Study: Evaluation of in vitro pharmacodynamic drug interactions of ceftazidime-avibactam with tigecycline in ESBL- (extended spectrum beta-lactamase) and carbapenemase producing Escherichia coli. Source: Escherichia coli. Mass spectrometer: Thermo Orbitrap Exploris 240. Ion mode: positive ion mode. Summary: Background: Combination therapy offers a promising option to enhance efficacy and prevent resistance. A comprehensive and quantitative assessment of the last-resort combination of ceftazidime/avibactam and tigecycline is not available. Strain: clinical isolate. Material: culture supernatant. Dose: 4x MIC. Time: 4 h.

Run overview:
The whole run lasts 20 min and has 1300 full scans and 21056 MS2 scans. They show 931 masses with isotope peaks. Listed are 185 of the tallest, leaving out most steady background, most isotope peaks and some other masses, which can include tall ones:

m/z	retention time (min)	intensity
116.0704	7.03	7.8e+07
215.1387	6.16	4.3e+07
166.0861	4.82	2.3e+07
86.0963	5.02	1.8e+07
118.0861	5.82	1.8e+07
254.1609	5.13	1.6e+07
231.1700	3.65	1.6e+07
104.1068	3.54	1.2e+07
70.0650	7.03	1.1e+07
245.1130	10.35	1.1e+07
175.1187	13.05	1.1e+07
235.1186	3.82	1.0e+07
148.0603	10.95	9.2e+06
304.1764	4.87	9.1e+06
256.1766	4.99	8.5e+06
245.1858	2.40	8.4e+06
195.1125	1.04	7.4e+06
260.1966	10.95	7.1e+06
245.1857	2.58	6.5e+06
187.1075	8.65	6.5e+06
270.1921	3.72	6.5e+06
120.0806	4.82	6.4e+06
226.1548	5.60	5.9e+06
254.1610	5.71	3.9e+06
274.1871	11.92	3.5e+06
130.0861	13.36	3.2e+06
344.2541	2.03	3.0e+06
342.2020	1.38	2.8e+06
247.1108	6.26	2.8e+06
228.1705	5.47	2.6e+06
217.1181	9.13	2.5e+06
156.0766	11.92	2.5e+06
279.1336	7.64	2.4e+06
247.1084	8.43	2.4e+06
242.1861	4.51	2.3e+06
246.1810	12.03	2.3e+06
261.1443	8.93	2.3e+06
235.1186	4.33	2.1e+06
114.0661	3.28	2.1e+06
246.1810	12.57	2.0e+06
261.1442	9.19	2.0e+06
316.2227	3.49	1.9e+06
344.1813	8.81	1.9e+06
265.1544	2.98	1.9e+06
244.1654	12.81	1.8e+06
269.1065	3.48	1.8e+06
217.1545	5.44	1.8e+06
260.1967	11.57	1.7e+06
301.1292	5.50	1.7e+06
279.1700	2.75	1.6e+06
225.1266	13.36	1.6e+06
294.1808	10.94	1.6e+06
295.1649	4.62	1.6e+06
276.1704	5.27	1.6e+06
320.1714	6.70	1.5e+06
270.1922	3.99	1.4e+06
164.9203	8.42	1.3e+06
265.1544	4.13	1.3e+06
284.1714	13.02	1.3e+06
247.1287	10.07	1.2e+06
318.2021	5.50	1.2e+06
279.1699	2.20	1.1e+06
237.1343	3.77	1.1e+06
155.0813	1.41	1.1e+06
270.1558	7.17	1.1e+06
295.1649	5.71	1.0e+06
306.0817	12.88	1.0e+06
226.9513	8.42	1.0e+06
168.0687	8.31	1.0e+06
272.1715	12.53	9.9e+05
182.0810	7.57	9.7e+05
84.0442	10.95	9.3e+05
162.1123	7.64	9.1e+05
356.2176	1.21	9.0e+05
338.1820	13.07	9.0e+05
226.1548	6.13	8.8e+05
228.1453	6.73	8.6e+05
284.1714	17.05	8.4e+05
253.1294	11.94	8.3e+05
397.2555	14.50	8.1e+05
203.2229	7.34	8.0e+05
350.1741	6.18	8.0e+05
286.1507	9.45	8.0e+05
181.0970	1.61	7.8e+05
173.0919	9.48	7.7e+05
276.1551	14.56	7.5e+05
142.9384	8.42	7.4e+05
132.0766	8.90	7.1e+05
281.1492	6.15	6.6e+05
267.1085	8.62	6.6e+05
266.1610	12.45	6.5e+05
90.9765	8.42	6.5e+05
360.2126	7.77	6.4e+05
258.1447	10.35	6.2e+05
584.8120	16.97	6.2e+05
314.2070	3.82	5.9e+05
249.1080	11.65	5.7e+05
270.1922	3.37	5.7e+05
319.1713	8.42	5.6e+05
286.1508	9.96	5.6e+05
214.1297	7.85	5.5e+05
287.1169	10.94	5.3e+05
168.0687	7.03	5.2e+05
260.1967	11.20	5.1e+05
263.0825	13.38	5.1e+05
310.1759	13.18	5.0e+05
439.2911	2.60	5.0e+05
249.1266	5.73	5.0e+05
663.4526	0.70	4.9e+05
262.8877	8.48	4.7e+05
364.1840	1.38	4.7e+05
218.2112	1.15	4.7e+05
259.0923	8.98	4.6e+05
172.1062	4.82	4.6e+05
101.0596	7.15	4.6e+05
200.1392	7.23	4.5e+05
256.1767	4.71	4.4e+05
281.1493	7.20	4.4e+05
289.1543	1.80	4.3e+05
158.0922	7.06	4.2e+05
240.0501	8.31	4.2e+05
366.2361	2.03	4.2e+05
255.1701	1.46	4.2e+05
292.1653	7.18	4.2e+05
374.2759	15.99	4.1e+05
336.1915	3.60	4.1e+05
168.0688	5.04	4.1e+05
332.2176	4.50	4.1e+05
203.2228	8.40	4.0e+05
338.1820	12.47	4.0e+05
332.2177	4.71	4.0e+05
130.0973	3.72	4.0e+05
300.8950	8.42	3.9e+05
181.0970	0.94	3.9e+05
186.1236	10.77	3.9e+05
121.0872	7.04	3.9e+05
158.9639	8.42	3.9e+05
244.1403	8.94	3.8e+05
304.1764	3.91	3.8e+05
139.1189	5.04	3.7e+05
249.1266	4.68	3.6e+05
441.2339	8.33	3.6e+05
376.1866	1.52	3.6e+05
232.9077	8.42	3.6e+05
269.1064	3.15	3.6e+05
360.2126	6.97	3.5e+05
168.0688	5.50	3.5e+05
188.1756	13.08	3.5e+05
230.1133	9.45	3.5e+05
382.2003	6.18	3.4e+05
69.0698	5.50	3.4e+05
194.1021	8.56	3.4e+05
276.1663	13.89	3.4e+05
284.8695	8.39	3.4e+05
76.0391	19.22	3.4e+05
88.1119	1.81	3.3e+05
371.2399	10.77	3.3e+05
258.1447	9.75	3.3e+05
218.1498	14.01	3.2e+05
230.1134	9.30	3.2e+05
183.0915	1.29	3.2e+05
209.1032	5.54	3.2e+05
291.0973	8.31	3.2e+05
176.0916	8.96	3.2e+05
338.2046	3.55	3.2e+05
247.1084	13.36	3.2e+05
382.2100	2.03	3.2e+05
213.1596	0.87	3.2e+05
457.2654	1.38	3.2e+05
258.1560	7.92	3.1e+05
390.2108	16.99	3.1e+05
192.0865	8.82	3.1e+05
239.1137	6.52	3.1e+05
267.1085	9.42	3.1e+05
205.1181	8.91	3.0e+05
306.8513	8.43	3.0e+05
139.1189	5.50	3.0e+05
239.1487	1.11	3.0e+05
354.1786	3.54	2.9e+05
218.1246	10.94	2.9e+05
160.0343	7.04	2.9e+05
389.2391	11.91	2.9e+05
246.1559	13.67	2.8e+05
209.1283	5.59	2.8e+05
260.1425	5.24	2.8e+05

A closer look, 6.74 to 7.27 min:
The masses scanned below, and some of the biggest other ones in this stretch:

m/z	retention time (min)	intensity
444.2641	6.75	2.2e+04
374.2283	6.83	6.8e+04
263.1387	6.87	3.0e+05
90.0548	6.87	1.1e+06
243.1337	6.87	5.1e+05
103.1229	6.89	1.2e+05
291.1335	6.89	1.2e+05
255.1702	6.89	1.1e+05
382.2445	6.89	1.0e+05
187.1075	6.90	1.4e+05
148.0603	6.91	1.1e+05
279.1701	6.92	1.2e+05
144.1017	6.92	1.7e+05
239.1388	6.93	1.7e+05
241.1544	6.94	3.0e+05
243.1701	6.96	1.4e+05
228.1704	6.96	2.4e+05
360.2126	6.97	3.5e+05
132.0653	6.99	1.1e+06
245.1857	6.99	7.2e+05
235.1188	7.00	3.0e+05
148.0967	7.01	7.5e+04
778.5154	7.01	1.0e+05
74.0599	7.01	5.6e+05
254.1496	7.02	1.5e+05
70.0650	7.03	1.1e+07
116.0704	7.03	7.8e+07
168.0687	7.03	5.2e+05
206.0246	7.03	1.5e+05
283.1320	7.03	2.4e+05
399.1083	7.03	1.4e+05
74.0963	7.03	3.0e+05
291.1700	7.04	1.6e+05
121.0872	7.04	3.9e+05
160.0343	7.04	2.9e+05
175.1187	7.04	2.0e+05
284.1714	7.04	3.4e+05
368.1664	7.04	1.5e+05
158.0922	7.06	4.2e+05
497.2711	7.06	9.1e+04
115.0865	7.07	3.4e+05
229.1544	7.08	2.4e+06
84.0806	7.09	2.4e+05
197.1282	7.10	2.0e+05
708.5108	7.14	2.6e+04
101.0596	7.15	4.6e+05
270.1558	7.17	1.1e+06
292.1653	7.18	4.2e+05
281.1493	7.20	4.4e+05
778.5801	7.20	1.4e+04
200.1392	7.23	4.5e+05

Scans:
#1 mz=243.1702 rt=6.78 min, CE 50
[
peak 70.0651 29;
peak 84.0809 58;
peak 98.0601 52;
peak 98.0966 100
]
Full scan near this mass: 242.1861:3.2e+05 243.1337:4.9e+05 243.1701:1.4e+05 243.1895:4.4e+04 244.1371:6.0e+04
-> Ion formula C12H23N2O3+; adduct and structure open. (p = 0.99).
Peak assignments:
  70.0651 C4H8N+ (loss of C8H15NO3)
  84.0809 C5H10N+ (loss of C7H13NO3)
  98.0601 C5H8NO+ (loss of C7H15NO2)
  98.0966 C6H12N+ (loss of C6H11NO3)

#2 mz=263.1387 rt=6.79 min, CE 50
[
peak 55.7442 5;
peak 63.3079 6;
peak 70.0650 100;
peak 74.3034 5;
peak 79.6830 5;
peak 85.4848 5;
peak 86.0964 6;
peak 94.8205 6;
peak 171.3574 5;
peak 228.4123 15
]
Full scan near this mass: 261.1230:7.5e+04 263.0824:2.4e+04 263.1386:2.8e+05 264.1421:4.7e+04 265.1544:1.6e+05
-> Best ion formula, uncertain: C14H19N2O3+. (p = 0.79).
Possible structures for C14H18N2O3 [M+H]+ (probability):
  Prolylyphenylalanine, O=C(O)C(Cc1ccccc1)NC(=O)C1CCCN1: 0.18
  none of these: 0.82
Peak assignments:
  70.0650 C4H8N+ (loss of C10H11NO3)
  86.0964 C5H12N+ (loss of C9H7NO3)

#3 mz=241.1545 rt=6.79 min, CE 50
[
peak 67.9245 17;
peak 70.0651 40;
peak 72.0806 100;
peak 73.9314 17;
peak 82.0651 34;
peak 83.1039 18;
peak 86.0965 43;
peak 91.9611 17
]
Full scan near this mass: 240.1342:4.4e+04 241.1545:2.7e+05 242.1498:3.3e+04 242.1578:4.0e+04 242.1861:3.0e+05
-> Ion formula C12H21N2O3+; adduct and structure open. (p = 1.00).
Peak assignments:
  70.0651 C4H8N+ (loss of C8H13NO3)
  72.0806 C4H10N+ (loss of C8H11NO3)
  82.0651 C5H8N+ (loss of C7H13NO3)
  86.0965 C5H12N+ (loss of C7H9NO3)

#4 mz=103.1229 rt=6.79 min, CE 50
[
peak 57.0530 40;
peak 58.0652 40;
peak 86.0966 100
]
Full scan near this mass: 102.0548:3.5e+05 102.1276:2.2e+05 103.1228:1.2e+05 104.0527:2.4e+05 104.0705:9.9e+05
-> Ion C5H15N2+, likely [M+H]+ of C5H14N2; structure open. (p = 0.98).
Possible structures for C5H14N2 [M+H]+ (probability):
  Dimethylaminopropylamine, CN(C)CCCN: 0.12
  Cadaverine, NCCCCCN: 0.05
  N'-ethylpropane-1,3-diamine, CCNCCCN: 0.04
  none of these: 0.79
Peak assignments:
  58.0652 C3H8N+ (loss of C2H7N)
  86.0966 C5H12N+ (loss of NH3)

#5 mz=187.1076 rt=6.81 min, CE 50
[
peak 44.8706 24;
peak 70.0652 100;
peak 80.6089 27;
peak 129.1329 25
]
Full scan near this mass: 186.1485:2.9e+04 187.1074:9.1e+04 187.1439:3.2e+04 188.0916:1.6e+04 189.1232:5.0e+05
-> Ion C8H15N2O3+, likely [M+H]+ of C8H14N2O3; structure open. This scan alone may not settle the call. (p = 0.83).
Possible structures for C8H14N2O3 [M+H]+ (probability):
  H-pro-ala-oh, CC(NC(=O)C1CCCN1)C(=O)O: 0.26
  none of these: 0.74
Peak assignments:
  70.0652 C4H8N+ (loss of C4H7NO3)

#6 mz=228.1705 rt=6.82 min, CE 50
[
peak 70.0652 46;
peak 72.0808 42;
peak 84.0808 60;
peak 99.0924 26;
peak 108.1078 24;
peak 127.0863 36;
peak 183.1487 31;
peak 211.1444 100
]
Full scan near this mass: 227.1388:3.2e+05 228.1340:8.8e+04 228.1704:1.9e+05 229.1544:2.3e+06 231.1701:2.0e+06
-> Ion formula C11H22N3O2+; adduct and structure open. (p = 0.97).
Peak assignments:
  70.0652 C4H8N+ (loss of C7H14N2O2)
  72.0808 C4H10N+ (loss of C7H12N2O2)
  84.0808 C5H10N+ (loss of C6H12N2O2)
  99.0924 C5H11N2+ (loss of C6H11NO2)
  127.0863 C6H11N2O+ (loss of C5H11NO)
  183.1487 C10H19N2O+ (loss of CH3NO)
  211.1444 C11H19N2O2+ (loss of NH3)

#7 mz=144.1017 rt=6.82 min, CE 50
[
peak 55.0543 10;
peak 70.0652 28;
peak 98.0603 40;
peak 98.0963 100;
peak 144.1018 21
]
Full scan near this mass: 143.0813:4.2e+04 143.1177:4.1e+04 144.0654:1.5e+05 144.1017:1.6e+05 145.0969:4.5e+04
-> Ion formula C7H14NO2+; adduct and structure open. (p = 1.00).
Peak assignments:
  55.0543 C4H7+ (loss of C3H7NO2)
  70.0652 C4H8N+ (loss of C3H6O2)
  98.0603 C5H8NO+ (loss of C2H6O)
  98.0963 C6H12N+ (loss of CH2O2)
  144.1018 C7H14NO2+ (precursor)

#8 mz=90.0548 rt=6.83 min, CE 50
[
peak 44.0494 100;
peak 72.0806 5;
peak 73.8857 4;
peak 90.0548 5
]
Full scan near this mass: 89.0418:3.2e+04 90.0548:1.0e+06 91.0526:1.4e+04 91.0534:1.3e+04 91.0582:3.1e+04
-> Ion formula C3H8NO2+; adduct and structure open. (p = 1.00).
Possible structures for C3H7NO2 [M+H]+ (probability):
  Alanine, CC(N)C(=O)O: 0.26
  Sarcosine, CNCC(=O)O: 0.03
  none of these: 0.71
Peak assignments:
  44.0494 C2H6N+ (loss of CH2O2)
  90.0548 C3H8NO2+ (precursor)

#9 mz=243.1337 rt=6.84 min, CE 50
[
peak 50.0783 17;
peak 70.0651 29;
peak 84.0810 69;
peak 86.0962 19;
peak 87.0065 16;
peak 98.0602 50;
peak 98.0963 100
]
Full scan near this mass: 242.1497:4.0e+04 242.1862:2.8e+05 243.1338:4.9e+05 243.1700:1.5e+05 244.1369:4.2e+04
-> Ion formula C11H19N2O4+; adduct and structure open. (p = 0.99).
Peak assignments:
  70.0651 C4H8N+ (loss of C7H11NO4)
  84.0810 C5H10N+ (loss of C6H9NO4)
  86.0962 C5H12N+ (loss of C6H7NO4)
  98.0602 C5H8NO+ (loss of C6H11NO3)
  98.0963 C6H12N+ (loss of C5H7NO4)

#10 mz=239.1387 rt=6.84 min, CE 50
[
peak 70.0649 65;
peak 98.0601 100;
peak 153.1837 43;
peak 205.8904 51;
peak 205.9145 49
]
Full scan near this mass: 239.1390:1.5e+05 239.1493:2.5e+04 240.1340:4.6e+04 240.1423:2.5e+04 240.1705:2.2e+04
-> Ion formula C12H19N2O3+; adduct and structure open. (p = 0.91).
Peak assignments:
  70.0649 C4H8N+ (loss of C8H11NO3)
  98.0601 C5H8NO+ (loss of C7H11NO2)

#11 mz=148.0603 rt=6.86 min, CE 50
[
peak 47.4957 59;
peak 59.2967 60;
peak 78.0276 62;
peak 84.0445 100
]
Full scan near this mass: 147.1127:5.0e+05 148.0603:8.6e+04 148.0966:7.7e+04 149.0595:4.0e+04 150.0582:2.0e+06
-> Ion formula C5H10NO4+; adduct and structure open. This scan alone may not settle the call. Some main peaks are unassigned, so the spectrum may be mixed. The spectrum may be mixed.

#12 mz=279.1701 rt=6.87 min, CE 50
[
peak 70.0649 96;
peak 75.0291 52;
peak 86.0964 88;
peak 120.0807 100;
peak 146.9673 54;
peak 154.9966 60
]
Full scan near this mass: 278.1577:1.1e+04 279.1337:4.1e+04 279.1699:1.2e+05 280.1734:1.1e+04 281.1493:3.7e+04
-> Ion C15H23N2O3+, likely [M+H]+ of C15H22N2O3; structure open. (p = 0.94).
Possible structures for C15H22N2O3 [M+H]+ (probability):
  H-Leu-Phe-OH, CC(C)CC(N)C(=O)NC(Cc1ccccc1)C(=O)O: 0.04
  H-Ile-Phe, CCC(C)C(N)C(=O)NC(Cc1ccccc1)C(=O)O: 0.04
  Phenylalanylisoleucine, CCC(C)C(NC(=O)C(N)Cc1ccccc1)C(=O)O: 0.04
  H-Phe-Leu-OH, CC(C)CC(NC(=O)C(N)Cc1ccccc1)C(=O)O: 0.04
  none of these: 0.84
Peak assignments:
  70.0649 C4H8N+
  86.0964 C5H12N+ (loss of C10H11NO3)
  120.0807 C8H10N+ (loss of C7H13NO3)

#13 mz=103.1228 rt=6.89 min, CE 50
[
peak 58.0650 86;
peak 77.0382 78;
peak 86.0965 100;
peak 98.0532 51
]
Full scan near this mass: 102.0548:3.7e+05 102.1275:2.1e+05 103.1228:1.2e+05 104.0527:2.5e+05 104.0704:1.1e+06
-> Ion C5H15N2+, likely [M+H]+ of C5H14N2; structure open. (p = 0.98).
Possible structures for C5H14N2 [M+H]+ (probability):
  Dimethylaminopropylamine, CN(C)CCCN: 0.25
  Cadaverine, NCCCCCN: 0.04
  none of these: 0.71
Peak assignments:
  58.0650 C3H8N+ (loss of C2H7N)
  86.0965 C5H12N+ (loss of NH3)

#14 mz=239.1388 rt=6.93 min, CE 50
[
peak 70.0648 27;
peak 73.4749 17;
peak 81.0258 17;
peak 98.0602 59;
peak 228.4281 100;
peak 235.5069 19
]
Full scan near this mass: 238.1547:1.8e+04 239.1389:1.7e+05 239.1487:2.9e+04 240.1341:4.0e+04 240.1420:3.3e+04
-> Ion formula C12H19N2O3+; adduct and structure open. Some main peaks are unassigned, so the spectrum may be mixed.

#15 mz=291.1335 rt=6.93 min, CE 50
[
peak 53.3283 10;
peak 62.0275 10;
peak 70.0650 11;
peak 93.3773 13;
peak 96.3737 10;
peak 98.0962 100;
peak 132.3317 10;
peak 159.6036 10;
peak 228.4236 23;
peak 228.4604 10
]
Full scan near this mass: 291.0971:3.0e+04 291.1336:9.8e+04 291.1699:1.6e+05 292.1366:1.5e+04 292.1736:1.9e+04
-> Best ion formula, uncertain: C15H19N2O4+. (p = 0.64) The spectrum may be mixed.
Peak assignments:
  70.0650 C4H8N+
  98.0962 C6H12N+ (loss of C9H7NO4)

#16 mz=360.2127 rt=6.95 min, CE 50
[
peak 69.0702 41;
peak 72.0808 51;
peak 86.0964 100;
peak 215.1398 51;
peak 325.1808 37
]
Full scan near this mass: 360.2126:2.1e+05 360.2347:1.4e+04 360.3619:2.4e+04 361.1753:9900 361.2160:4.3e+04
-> Ion formula C16H30N3O6+; adduct and structure open. (p = 0.91).
Possible structures for C16H29N3O6 [M+H]+ (probability):
  Ile-Glu-Val, CCC(C)C(N)C(=O)NC(CCC(=O)O)C(=O)NC(C(=O)O)C(C)C: 0.18
  Ile-Val-Glu, CCC(C)C(N)C(=O)NC(C(=O)NC(CCC(=O)O)C(=O)O)C(C)C: 0.15
  Val-Ile-Glu, CCC(C)C(NC(=O)C(N)C(C)C)C(=O)NC(CCC(=O)O)C(=O)O: 0.08
  CC(=O)NC(CO)C(=O)NC(C(=O)NC(C(=O)O)C(C)C)C(C)(C)C: 0.07
  COC(=O)CC(NC(=O)C(N)CC(C)C)C(=O)NC(C(=O)O)C(C)C (in silico): 0.03
  none of these: 0.49
Peak assignments:
  69.0702 C5H9+
  72.0808 C4H10N+
  86.0964 C5H12N+
  215.1398 C10H19N2O3+ (loss of C6H11NO3)

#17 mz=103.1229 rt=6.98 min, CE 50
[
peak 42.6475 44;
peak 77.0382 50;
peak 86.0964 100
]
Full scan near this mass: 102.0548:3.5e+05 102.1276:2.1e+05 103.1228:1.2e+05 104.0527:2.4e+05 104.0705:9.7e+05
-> [M+H]+ of C5H14N2, probably Cadaverine, NCCCCCN. (p = 0.84).
Possible structures for C5H14N2 [M+H]+ (probability):
  Cadaverine, NCCCCCN: 0.84
  none of these: 0.16
Peak assignments:
  86.0964 C5H12N+ (loss of NH3)

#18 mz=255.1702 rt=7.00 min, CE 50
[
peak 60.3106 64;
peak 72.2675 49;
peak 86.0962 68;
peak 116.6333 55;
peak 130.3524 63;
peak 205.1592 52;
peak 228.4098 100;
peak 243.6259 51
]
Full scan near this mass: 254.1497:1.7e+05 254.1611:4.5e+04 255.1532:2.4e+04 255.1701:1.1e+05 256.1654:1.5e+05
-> Best ion formula, uncertain: C13H23N2O3+. This ion alone may not settle the call. Some main peaks are unassigned, so the spectrum may be mixed.

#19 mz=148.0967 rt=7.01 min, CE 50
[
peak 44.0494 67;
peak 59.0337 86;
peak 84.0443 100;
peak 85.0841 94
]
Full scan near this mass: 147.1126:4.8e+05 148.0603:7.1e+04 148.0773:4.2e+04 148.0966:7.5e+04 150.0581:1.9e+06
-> Ion formula C6H14NO3+; adduct and structure open. Some main peaks are unassigned, so the spectrum may be mixed. The spectrum may be mixed.

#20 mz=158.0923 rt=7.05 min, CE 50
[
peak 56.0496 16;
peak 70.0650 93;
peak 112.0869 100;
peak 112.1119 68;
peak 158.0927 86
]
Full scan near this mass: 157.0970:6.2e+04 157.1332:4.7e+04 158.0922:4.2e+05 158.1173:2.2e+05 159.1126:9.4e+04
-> Ion C6H12N3O2+, likely [M+H]+ of C6H11N3O2; structure open. (p = 0.97).
Peak assignments:
  56.0496 C3H6N+ (loss of C3H6N2O2)
  70.0650 C4H8N+ (loss of C2H4N2O2)
  112.0869 C5H10N3+ (loss of CH2O2)
  158.0927 C6H12N3O2+ (precursor)

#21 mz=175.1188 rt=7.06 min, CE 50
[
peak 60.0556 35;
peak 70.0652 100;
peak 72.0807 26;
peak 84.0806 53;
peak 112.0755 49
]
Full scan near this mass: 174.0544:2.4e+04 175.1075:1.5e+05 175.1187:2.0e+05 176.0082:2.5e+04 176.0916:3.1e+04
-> [M+H]+ of C6H14N4O2, probably Arginine, NC(N)=NCCCC(N)C(=O)O. (p = 0.75).
Possible structures for C6H14N4O2 [M+H]+ (probability):
  Arginine, NC(N)=NCCCC(N)C(=O)O: 0.75
  none of these: 0.25
Peak assignments:
  70.0652 C4H8N+ (loss of C2H7N3O2)
  72.0807 C4H10N+ (loss of C2H5N3O2)
  84.0806 C5H10N+ (loss of CH5N3O2)

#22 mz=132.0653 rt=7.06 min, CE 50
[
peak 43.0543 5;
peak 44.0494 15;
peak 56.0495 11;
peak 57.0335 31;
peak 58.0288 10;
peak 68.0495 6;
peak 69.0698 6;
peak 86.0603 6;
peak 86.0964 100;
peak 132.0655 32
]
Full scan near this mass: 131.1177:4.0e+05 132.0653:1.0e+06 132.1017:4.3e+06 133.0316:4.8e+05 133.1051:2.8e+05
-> Ion formula C5H10NO3+; adduct and structure open. Some main peaks are unassigned, so the spectrum may be mixed. The spectrum may be mixed.

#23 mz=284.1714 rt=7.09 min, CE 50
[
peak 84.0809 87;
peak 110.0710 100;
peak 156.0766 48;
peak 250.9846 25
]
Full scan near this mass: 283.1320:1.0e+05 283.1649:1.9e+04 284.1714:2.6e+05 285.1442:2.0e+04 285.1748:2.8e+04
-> [M+H]+ of C12H21N5O3; probably lysylhistidine, NCCCCC(N)C(=O)NC(Cc1cnc[nH]1)C(=O)O or a near isomer. (p = 0.71). Class: Carboxylic acids and derivatives.
Peak assignments:
  84.0809 C5H10N+
  110.0710 C5H8N3+ (loss of C7H14N2O3)
  156.0766 C6H10N3O2+ (loss of C6H12N2O)

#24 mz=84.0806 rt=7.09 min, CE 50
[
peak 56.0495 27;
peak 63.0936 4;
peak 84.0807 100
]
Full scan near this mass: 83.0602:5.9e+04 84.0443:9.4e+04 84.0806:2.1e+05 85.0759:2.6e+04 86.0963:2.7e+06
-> Ion formula C5H10N+; adduct and structure open. This scan alone may not settle the call. (p = 0.98).
Peak assignments:
  56.0495 C3H6N+ (loss of C2H4)
  84.0807 C5H10N+ (precursor)

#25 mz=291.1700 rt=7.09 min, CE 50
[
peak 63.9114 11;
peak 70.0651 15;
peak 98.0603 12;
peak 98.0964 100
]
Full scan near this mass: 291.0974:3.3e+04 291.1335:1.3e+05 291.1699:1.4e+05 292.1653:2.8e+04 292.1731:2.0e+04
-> Tentatively ethyl piperidinoacetylaminobenzoate, CCOC(=O)c1ccc(NC(=O)CN2CCCCC2)cc1 or a related isomer (C16H22N2O3, [M+H]+). (p = 0.52) The spectrum may be mixed.
Possible structures for C16H22N2O3 [M+H]+ (probability):
  ethyl piperidinoacetylaminobenzoate, CCOC(=O)c1ccc(NC(=O)CN2CCCCC2)cc1: 0.38
  CN1CCCCC1C(=O)NC(Cc1ccccc1)C(=O)O: 0.05
  none of these: 0.57
Peak assignments:
  70.0651 C4H8N+
  98.0603 C5H8NO+ (loss of C11H15NO2)
  98.0964 C6H12N+ (loss of C10H11NO3)

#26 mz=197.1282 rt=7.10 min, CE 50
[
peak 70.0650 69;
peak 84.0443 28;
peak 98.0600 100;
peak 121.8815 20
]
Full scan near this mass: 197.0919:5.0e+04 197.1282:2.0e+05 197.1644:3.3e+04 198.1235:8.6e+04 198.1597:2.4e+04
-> Ion C10H17N2O2+, likely [M+H]+ of C10H16N2O2; structure open. (p = 0.75).
Peak assignments:
  70.0650 C4H8N+ (loss of C6H9NO2)
  84.0443 C4H6NO+ (loss of C6H11NO)
  98.0600 C5H8NO+ (loss of C5H9NO)

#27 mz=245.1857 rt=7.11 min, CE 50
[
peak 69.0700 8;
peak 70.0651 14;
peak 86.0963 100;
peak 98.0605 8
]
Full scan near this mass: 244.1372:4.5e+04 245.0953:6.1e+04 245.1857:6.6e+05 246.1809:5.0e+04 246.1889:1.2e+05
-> Tentatively H-Leu-Ile-OH, CCC(C)C(NC(=O)C(N)CC(C)C)C(=O)O or a related isomer (C12H24N2O3, [M+H]+). (p = 0.58).
Peak assignments:
  69.0700 C5H9+ (loss of C7H16N2O3)
  70.0651 C4H8N+ (loss of C8H17NO3)
  86.0963 C5H12N+ (loss of C7H13NO3)
  98.0605 C5H8NO+ (loss of C7H17NO2)

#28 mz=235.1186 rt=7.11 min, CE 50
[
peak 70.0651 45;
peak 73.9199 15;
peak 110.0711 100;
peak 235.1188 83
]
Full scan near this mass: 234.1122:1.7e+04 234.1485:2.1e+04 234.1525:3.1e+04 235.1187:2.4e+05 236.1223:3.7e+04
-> [M+H]+ of C11H14N4O2, probably Cyclo(his-pro), O=C1C(Cc2cnc[nH]2)N=C(O)C2CCCN12. (p = 0.73).
Possible structures for C11H14N4O2 [M+H]+ (probability):
  Cyclo(his-pro), O=C1C(Cc2cnc[nH]2)N=C(O)C2CCCN12: 0.73
  none of these: 0.27
Peak assignments:
  70.0651 C4H8N+ pyrrolinium (proline/pyrrolidine immonium)
  110.0711 C5H8N3+ histidine immonium
  235.1188 C11H15N4O2+ (precursor)

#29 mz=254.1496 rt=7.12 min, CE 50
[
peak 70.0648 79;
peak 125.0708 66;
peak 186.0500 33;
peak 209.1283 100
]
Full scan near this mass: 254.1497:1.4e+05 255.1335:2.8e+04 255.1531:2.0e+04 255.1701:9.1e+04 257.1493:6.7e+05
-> Ion formula C12H20N3O3+; adduct and structure open. (p = 0.90). Class: Carboxylic acids and derivatives. This scan alone may not settle the call.
Peak assignments:
  70.0648 C4H8N+ (loss of C8H12N2O3)
  125.0708 C6H9N2O+ (loss of C6H11NO2)
  209.1283 C11H17N2O2+ (loss of CH3NO)

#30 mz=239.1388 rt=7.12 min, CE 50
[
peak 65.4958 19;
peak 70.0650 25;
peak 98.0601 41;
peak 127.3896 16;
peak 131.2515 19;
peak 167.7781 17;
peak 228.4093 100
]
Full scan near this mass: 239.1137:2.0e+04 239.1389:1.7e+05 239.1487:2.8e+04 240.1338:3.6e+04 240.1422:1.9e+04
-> Ion formula C12H19N2O3+; adduct and structure open. Some main peaks are unassigned, so the spectrum may be mixed.

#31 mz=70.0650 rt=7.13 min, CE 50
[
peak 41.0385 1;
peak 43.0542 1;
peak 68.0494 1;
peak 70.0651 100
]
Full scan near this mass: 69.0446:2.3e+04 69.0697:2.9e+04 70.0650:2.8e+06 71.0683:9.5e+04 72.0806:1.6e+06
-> Ion formula C4H8N+; adduct and structure open. (p = 0.99).
Peak assignments:
  41.0385 C3H5+ (loss of CH3N)
  43.0542 C3H7+ (loss of HCN)
  70.0651 C4H8N+ (precursor)

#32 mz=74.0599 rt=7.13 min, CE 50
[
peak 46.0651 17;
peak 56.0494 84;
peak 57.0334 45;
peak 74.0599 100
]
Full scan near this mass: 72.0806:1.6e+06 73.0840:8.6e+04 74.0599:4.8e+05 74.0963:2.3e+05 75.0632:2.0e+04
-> Ion C3H8NO+, likely [M+H]+ of C3H7NO; structure open. (p = 0.89).
Possible structures for C3H7NO [M+H]+ (probability):
  Aminoacetone, CC(=O)CN: 0.39
  Propanamide, CCC(N)=O: 0.09
  2-aminoprop-2-en-1-ol, C=C(N)CO: 0.03
  none of these: 0.49
Peak assignments:
  46.0651 C2H8N+ (loss of CO)
  56.0494 C3H6N+ (loss of H2O)
  57.0334 C3H5O+ (loss of NH3)
  74.0599 C3H8NO+ (precursor)

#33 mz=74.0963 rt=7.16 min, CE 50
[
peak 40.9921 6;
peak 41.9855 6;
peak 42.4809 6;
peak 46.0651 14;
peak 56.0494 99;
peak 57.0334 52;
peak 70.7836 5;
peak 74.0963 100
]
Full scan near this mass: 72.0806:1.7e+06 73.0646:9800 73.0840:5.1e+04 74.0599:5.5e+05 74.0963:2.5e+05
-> Ion formula C4H12N+; adduct and structure open. This scan alone may not settle the call. The spectrum may be mixed.

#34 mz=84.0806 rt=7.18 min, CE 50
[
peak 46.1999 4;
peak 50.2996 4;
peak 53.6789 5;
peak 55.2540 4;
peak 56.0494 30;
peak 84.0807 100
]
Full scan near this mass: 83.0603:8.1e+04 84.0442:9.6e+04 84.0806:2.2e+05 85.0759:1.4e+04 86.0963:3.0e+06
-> Ion formula C5H10N+; adduct and structure open. This scan alone may not settle the call. (p = 0.98).
Peak assignments:
  56.0494 C3H6N+ (loss of C2H4)
  84.0807 C5H10N+ (precursor)

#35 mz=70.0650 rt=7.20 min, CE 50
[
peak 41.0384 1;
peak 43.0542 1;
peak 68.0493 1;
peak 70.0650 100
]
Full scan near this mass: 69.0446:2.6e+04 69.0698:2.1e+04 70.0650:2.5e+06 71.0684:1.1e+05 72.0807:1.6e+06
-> Ion formula C4H8N+; adduct and structure open. May be an in-source fragment. (p = 0.99).
Peak assignments:
  41.0384 C3H5+ (loss of CH3N)
  43.0542 C3H7+ (loss of HCN)
  70.0650 C4H8N+ (precursor)

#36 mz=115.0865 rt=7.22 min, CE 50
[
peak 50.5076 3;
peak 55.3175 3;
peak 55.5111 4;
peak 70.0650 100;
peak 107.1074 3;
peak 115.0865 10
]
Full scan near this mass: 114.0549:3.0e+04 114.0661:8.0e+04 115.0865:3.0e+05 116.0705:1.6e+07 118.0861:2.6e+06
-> Ion formula C5H11N2O+; adduct and structure open. (p = 0.98). Class: Carboxylic acids and derivatives. This scan alone may not settle the call.
Peak assignments:
  70.0650 C4H8N+ (loss of CH3NO)
  115.0865 C5H11N2O+ (precursor)

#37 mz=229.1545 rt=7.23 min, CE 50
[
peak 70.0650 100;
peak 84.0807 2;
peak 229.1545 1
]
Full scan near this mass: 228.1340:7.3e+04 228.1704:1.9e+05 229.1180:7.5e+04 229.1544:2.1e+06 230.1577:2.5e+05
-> Ion formula C11H21N2O3+; adduct and structure open. (p = 0.93).
Peak assignments:
  70.0650 C4H8N+ (loss of C7H13NO3)
  229.1545 C11H21N2O3+ (precursor)

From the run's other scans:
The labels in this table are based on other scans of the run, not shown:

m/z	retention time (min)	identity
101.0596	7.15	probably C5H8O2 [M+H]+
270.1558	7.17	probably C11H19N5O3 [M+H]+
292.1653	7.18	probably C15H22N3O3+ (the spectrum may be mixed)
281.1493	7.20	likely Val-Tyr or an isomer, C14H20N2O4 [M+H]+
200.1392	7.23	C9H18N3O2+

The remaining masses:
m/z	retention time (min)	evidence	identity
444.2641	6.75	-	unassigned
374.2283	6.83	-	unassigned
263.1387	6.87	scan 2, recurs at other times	tentatively C14H19N2O3+ (perhaps background, or a peak's tail)
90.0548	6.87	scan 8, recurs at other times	C3H8NO2+ (perhaps background, or a peak's tail)
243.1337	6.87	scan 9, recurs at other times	C11H19N2O4+ (perhaps background, or a peak's tail)
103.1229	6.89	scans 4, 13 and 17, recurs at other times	likely Cadaverine, C5H14N2 [M+H]+ (perhaps background, or a peak's tail)
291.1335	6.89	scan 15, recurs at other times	tentatively C15H19N2O4+ (the spectrum may be mixed) (perhaps background, or a peak's tail)
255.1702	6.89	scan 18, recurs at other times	tentatively C13H23N2O3+ (the spectrum may be mixed) (perhaps background, or a peak's tail)
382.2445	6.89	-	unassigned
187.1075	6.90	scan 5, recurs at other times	probably C8H14N2O3 [M+H]+ (perhaps background, or a peak's tail)
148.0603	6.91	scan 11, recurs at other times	probably C5H10NO4+ (the spectrum may be mixed) (perhaps background, or a peak's tail)
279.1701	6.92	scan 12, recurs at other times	probably C15H22N2O3 [M+H]+ (perhaps background, or a peak's tail)
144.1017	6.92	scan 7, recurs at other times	C7H14NO2+ (perhaps background, or a peak's tail)
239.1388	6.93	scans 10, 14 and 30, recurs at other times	C12H19N2O3+ (perhaps background, or a peak's tail)
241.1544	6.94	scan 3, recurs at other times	C12H21N2O3+ (perhaps background, or a peak's tail)
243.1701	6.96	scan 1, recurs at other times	C12H23N2O3+ (perhaps background, or a peak's tail)
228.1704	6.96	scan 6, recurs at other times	C11H22N3O2+ (perhaps background, or a peak's tail)
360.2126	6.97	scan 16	C16H30N3O6+
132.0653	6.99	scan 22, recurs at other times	probably C5H10NO3+ (the spectrum may be mixed) (perhaps background, or a peak's tail)
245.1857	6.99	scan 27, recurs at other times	tentatively H-Leu-Ile-OH or an isomer, C12H24N2O3 [M+H]+ (perhaps background, or a peak's tail)
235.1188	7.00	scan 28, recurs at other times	likely Cyclo(his-pro), C11H14N4O2 [M+H]+ (perhaps background, or a peak's tail)
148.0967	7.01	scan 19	probably C6H14NO3+ (the spectrum may be mixed)
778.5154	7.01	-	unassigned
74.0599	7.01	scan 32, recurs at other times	probably C3H7NO [M+H]+ (perhaps background, or a peak's tail)
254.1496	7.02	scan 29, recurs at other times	probably C12H20N3O3+ (perhaps background, or a peak's tail)
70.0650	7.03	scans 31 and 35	C4H8N+
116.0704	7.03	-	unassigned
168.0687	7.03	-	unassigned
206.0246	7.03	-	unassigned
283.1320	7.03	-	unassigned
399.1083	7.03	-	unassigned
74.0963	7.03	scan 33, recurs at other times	probably C4H12N+ (the spectrum may be mixed) (perhaps background, or a peak's tail)
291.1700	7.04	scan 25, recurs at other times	tentatively ethyl piperidinoacetylaminobenzoate or an isomer, C16H22N2O3 [M+H]+ (the spectrum may be mixed) (perhaps background, or a peak's tail)
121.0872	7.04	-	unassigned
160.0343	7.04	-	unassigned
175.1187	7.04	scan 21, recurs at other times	likely Arginine, C6H14N4O2 [M+H]+ (perhaps background, or a peak's tail)
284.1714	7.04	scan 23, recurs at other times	likely lysylhistidine or an isomer, C12H21N5O3 [M+H]+ (perhaps background, or a peak's tail)
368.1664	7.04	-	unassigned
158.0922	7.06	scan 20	probably C6H11N3O2 [M+H]+
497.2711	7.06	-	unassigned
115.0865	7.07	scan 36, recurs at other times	probably C5H11N2O+ (perhaps background, or a peak's tail)
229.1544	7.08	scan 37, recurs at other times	C11H21N2O3+ (perhaps background, or a peak's tail)
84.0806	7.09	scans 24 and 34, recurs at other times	probably C5H10N+ (perhaps background, or a peak's tail)
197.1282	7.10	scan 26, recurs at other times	probably C10H16N2O2 [M+H]+ (perhaps background, or a peak's tail)
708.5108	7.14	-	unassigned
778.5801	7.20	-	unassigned